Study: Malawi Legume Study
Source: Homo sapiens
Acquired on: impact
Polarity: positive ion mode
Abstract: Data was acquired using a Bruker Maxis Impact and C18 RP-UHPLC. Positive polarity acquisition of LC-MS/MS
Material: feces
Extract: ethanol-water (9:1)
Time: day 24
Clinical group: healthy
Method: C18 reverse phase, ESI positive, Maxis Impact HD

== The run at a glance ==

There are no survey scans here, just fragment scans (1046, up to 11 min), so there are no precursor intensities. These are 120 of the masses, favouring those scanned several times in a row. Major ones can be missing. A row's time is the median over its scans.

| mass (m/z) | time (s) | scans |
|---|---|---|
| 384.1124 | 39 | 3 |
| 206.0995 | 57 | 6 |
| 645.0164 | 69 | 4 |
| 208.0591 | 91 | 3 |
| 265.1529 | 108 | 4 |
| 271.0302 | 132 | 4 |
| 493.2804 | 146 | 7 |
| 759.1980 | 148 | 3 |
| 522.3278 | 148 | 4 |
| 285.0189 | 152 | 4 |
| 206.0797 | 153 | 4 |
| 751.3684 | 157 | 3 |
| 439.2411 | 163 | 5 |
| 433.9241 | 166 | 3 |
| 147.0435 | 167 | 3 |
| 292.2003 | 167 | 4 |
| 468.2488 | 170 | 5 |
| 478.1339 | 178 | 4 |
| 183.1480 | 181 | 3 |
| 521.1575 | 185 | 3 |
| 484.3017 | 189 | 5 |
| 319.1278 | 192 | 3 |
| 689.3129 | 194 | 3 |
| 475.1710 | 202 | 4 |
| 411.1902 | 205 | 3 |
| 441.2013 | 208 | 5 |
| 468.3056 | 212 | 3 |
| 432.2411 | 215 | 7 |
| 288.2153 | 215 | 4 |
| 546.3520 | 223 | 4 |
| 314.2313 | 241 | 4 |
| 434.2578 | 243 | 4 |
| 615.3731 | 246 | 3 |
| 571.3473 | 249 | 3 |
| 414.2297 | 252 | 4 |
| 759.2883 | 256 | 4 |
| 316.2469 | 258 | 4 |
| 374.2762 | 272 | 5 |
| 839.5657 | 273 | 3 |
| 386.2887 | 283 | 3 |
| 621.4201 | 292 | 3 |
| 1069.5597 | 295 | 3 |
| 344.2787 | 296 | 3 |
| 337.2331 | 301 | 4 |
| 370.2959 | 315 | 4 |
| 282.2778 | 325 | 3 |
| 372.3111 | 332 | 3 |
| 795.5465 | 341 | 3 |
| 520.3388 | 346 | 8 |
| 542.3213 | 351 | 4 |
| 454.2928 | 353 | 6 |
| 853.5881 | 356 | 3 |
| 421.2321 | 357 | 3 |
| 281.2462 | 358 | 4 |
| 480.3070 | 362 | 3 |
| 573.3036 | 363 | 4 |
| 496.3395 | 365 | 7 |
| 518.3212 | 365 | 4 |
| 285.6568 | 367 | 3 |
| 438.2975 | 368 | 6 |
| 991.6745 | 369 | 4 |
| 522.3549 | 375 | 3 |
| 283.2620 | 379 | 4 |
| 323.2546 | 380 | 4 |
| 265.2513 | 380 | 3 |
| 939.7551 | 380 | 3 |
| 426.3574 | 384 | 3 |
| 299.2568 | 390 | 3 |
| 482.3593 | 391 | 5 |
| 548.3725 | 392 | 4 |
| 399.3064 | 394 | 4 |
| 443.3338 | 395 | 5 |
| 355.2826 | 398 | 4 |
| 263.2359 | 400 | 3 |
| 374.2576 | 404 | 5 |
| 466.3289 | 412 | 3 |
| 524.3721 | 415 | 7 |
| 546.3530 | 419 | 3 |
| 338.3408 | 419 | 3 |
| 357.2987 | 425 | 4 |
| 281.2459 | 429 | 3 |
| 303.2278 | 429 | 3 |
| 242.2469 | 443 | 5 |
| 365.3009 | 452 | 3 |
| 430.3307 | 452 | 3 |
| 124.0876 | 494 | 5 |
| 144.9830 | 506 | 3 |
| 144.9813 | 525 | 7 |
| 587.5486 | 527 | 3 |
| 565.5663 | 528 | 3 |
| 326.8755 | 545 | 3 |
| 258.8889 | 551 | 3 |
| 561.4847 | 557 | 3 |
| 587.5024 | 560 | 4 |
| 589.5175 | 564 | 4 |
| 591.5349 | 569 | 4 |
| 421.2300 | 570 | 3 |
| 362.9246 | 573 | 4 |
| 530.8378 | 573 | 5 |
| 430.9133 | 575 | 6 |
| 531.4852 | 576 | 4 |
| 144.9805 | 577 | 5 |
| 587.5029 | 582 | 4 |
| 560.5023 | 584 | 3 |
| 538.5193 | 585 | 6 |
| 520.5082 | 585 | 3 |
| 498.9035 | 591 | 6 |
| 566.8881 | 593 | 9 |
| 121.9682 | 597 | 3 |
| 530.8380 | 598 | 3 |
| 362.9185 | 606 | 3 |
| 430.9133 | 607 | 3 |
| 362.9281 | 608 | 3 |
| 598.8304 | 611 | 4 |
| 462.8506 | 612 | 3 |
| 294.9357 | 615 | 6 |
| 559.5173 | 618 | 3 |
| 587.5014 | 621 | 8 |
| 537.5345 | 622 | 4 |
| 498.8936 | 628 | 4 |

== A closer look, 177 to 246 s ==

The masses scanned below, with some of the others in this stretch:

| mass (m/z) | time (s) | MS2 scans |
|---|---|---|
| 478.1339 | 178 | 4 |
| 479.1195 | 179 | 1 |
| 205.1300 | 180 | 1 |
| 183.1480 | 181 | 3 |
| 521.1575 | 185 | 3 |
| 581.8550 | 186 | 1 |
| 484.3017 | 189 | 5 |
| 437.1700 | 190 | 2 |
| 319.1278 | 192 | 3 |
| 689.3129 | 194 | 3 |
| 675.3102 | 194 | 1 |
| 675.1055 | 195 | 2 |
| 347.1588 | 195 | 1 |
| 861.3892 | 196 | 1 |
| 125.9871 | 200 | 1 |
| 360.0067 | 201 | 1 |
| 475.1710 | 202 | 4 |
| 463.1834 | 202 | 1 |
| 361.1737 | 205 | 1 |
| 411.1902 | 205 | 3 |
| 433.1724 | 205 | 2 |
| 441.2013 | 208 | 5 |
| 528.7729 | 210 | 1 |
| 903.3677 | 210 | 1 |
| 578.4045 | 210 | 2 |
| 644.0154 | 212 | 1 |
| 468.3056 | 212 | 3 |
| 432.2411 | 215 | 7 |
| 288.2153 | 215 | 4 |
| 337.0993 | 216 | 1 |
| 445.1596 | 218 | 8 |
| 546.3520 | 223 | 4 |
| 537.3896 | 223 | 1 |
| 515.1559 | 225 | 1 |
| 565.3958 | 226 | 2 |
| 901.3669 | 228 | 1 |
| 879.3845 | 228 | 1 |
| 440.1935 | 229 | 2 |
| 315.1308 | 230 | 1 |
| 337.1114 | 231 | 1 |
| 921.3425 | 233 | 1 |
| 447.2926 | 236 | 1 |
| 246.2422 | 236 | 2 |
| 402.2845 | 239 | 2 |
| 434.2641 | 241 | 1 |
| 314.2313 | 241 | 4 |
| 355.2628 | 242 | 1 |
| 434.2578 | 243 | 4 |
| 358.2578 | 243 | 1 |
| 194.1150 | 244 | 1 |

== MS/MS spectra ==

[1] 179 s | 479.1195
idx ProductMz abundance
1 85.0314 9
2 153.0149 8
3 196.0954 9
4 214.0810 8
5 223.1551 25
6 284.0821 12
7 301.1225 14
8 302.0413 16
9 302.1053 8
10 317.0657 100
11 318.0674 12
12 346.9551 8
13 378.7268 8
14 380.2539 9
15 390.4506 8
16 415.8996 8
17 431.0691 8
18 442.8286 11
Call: Ion formula probably C22H23O12+.
Assigned peaks: 284.0821 = C20H12O2+• | 302.0413 = C15H10O7+• | 317.0657 = C16H13O7+

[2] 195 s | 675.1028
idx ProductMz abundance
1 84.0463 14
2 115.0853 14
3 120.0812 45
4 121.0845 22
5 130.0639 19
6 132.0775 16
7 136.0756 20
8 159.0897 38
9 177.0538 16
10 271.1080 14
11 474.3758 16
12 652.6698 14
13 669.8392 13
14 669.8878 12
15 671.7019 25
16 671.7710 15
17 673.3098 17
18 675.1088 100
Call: Low-mass fragments fit 120.0812 C8H10N+. Often a marker: 120.0812 (phenylalanine immonium); isomers are possible.

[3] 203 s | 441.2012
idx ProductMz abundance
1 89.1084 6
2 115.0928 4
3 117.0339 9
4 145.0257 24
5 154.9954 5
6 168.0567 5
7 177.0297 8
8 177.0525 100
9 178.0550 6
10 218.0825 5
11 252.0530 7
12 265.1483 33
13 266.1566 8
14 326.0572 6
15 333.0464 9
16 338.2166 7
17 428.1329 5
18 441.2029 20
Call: Ion formula probably C24H29N2O6+. A better scan would help confirm this. Much of the strong signal is not assigned to this ion.

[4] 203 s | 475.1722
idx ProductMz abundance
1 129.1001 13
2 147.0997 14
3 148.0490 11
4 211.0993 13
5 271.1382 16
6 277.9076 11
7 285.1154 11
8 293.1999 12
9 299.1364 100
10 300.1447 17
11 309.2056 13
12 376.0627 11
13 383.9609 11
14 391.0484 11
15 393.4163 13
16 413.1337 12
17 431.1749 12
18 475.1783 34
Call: No annotation.

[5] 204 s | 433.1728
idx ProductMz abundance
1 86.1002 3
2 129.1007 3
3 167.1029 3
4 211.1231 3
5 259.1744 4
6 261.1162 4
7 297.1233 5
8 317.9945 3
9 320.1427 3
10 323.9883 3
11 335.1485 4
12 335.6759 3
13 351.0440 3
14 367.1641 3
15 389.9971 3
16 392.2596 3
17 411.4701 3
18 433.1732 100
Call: Composition C23H26N2NaO5+; not identified further. Another ion of the same compound would help confirm this.

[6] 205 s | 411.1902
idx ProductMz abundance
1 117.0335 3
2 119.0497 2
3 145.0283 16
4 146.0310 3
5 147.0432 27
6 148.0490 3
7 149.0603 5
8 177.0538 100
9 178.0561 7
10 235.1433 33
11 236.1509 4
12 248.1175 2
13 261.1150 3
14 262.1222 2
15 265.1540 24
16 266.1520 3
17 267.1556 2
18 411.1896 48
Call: [M+H]+ of C23H26N2O5; best candidate, uncertain: COc1cc(C=CC(=O)NCCCCNC(=O)C=Cc2ccc(O)cc2)ccc1O.
Assigned peaks: 145.0283 = C9H5O2+ | 147.0432 = C9H7O2+ | 149.0603 = C9H9O2+ | 177.0538 = C10H9O3+ | 235.1433 = C13H19N2O2+ | 265.1540 = C14H21N2O3+ | 411.1896 = precursor
Structure candidates for C23H26N2O5 [M+H]+, most likely first: COc1cc(C=CC(=O)NCCCCNC(=O)C=Cc2ccc(O)cc2)ccc1O (0.69) | Coumaroyl feruloylputrescine, COc1cc(C=CC(=O)N(CCCCN)C(=O)C=Cc2ccc(O)cc2)ccc1O (0.04) | none of these (0.27)

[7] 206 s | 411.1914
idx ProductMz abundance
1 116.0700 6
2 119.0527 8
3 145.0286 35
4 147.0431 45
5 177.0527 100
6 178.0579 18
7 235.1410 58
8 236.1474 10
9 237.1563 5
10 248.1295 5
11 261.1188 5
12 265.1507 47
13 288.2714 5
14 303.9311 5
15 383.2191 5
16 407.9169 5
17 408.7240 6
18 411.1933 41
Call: Composition C23H27N2O5+; not identified further. A better scan would help confirm this.

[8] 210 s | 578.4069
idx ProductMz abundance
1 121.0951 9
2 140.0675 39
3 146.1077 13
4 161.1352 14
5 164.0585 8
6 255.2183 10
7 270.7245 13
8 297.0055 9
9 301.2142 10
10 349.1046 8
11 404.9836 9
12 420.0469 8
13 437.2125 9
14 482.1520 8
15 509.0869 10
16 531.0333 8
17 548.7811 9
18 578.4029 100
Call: Ion formula probably C33H56NO7+. A better scan would help confirm this.

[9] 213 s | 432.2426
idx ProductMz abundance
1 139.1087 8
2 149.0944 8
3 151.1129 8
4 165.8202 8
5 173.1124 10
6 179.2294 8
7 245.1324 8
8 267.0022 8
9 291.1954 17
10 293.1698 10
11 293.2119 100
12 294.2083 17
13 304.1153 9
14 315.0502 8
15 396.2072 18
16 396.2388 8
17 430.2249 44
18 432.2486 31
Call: Low-mass fragments fit 151.1129 C10H15O+.

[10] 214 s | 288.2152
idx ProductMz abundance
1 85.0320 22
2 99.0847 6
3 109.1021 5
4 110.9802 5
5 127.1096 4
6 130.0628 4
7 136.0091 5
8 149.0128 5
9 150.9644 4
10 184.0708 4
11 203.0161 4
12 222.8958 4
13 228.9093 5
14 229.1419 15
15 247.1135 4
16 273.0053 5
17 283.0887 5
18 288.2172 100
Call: Ion formula probably C15H30NO4+.

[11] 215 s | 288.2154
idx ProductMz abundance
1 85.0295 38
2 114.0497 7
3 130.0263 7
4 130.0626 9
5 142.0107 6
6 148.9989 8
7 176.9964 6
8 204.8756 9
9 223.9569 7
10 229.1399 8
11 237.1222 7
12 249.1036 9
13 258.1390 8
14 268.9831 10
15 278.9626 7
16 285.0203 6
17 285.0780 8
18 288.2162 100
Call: Ion formula probably C15H30NO4+.

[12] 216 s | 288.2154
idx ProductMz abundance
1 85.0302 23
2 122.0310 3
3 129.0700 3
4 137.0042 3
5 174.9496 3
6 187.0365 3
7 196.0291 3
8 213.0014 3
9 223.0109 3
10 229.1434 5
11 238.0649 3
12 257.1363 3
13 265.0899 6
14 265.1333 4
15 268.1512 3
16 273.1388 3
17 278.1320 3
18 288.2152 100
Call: Composition C15H30NO4+; not identified further.

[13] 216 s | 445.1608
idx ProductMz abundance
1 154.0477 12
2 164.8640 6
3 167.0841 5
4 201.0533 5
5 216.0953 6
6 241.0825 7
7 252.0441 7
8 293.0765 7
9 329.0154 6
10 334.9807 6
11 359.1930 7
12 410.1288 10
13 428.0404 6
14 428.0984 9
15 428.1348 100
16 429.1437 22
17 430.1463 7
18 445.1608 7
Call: Mass differences fit NH3 to 428.1348. Formula candidates: C19H29N2O8S+, score 0.29.

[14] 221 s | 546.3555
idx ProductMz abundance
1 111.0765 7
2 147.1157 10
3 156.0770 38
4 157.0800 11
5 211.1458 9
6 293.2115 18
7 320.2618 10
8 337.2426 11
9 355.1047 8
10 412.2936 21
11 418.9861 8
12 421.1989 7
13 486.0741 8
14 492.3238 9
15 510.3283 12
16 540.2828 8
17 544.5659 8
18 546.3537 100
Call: Ion formula probably C30H48N3O6+. A better scan would help confirm this.

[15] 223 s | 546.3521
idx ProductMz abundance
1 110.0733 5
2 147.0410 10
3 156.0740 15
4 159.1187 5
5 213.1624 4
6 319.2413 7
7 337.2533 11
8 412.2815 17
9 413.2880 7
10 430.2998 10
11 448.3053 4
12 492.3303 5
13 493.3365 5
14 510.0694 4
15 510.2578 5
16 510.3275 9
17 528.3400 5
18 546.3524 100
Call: Tentatively His-CA, CC(CCC(=O)NC(Cc1cnc[nH]1)C(=O)O)C1CCC2C3C(O)CC4CC(O)CCC4(C)C3CC(O)C12C or a related isomer (C30H47N3O6, [M+H]+). Likely class: Steroids and steroid derivatives.
Assigned peaks: 147.0410 = C4H7N2O4+ | 213.1624 = C16H21+ | 319.2413 = C24H31+ | 337.2533 = C24H33O+ | 412.2815 = C21H38N3O5+ | 413.2880 = C23H41O6+ | 430.2998 = C29H38N2O+• | 448.3053 = C26H42NO5+ | 492.3303 = C28H46NO6+ | 493.3365 = C28H47NO6+• | 528.3400 = C30H46N3O5+ | 546.3524 = precursor
Structure candidates for C30H47N3O6 [M+H]+, most likely first: His-CA, CC(CCC(=O)NC(Cc1cnc[nH]1)C(=O)O)C1CCC2C3C(O)CC4CC(O)CCC4(C)C3CC(O)C12C (0.21) | CC(CCC(=O)c1ncc(CC(N)C(=O)O)[nH]1)C1CCC2C3C(O)CC4CC(O)CCC4(C)C3CC(O)C12C (0.10) | none of these (0.69)

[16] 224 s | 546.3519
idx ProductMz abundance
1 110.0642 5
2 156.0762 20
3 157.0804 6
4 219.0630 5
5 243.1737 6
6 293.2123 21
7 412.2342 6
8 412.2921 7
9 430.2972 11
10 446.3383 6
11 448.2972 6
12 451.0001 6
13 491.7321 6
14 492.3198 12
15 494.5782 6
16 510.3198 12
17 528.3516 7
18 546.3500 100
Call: Composition C30H48N3O6+; not identified further. A better scan would help confirm this.

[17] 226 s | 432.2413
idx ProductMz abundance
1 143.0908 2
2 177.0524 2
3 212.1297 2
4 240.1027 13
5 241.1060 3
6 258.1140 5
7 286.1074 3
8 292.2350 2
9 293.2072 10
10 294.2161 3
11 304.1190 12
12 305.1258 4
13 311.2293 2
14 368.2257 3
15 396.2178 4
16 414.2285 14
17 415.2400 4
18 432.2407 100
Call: Mass differences fit CH2O2 + H2O to 368.2257.

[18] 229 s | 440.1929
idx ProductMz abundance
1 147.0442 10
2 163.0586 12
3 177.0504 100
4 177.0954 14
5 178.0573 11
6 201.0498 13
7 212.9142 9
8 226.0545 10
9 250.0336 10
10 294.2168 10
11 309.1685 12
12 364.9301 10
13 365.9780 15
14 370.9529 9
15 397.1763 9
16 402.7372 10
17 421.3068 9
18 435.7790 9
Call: Ion formula probably C21H30NO9+. A better scan would help confirm this. Much of the strong signal is not assigned to this ion.

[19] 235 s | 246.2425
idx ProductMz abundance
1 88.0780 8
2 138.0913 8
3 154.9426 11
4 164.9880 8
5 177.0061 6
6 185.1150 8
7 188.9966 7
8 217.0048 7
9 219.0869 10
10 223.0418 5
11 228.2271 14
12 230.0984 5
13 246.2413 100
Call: Composition C14H32NO2+; not identified further. A better scan would help confirm this.

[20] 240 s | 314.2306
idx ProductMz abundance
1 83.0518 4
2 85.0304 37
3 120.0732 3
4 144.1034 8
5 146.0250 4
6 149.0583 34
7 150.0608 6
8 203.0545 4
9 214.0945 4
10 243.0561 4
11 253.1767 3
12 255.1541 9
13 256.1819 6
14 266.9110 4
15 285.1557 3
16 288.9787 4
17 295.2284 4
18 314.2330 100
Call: Ion formula probably C17H32NO4+.

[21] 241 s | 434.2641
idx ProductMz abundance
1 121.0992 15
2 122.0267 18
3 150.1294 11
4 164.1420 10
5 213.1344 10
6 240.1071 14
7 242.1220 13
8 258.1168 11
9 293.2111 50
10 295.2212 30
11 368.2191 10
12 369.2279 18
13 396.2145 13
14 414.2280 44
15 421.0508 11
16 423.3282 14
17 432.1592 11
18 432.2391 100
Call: Unknown.

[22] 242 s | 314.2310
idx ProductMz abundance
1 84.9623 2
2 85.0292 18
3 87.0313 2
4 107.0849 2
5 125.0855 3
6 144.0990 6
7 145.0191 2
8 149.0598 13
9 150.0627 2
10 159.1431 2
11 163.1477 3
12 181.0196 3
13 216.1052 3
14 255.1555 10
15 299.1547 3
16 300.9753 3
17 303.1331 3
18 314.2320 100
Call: Ion formula probably C17H32NO4+.

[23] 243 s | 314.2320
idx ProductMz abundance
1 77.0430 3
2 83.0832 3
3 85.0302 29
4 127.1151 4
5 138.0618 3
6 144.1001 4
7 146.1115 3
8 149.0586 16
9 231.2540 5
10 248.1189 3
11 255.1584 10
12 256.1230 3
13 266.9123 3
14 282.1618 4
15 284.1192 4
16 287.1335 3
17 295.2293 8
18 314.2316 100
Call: Composition C17H32NO4+; not identified further.

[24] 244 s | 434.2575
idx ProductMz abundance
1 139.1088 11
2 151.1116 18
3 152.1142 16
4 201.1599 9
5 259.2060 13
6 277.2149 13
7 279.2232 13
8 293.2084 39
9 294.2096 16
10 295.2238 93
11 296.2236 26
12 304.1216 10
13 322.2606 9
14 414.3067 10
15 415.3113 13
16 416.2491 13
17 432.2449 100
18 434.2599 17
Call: Mass differences fit H2O to 416.2491.

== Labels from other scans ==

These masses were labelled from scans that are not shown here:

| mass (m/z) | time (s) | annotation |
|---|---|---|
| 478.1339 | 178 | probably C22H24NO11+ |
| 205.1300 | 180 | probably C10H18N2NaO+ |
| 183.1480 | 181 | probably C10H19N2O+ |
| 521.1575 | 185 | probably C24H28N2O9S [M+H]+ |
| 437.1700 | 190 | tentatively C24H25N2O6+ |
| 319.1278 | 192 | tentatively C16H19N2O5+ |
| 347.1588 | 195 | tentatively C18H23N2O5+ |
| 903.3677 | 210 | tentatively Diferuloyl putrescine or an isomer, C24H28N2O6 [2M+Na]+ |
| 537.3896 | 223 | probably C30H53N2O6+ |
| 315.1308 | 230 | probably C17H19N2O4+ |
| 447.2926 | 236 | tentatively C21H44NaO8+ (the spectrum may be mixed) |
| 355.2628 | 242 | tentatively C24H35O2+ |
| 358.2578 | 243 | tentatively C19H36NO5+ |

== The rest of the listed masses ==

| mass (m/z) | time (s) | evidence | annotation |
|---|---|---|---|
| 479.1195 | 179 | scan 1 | tentatively C22H23O12+ |
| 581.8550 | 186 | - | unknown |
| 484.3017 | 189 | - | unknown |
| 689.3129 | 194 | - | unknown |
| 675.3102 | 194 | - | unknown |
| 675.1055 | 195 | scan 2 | unknown |
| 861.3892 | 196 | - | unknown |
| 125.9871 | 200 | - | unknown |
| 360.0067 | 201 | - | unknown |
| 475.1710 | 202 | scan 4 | unknown |
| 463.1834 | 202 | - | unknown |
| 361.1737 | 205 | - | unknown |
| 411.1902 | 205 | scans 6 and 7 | tentatively COc1cc(C=CC(=O)NCCCCNC(=O)C=Cc2ccc(O)cc2)ccc1O, C23H26N2O5 [M+H]+ |
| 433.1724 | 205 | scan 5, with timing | probably [M+Na]+ of the molecule that gives 411.1902 (C23H26N2O5) |
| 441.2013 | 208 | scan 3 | tentatively C24H29N2O6+ (the spectrum may be mixed) |
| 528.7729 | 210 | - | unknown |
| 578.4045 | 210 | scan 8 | tentatively C33H56NO7+ |
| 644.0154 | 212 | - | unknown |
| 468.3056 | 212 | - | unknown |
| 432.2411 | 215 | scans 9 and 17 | unknown |
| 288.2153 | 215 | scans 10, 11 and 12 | tentatively C15H30NO4+ |
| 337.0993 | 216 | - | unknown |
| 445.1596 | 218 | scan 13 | unknown |
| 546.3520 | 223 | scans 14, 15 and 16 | tentatively His-CA or an isomer, C30H47N3O6 [M+H]+ |
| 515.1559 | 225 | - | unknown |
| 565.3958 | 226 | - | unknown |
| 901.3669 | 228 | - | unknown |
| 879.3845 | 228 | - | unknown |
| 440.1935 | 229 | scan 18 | tentatively C21H30NO9+ (the spectrum may be mixed) |
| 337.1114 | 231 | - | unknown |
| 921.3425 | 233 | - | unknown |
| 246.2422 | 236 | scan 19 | probably C14H32NO2+ |
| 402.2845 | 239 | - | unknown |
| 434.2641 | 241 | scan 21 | unknown |
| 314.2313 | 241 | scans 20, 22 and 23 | tentatively C17H32NO4+ |
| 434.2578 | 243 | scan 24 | unknown |
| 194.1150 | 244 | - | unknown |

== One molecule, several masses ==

- At 205 s, 2 masses probably come from one molecule, tentatively COc1cc(C=CC(=O)NCCCCNC(=O)C=Cc2ccc(O)cc2)ccc1O (C23H26N2O5): 411.1902 [M+H]+ and 433.1724 [M+Na]+.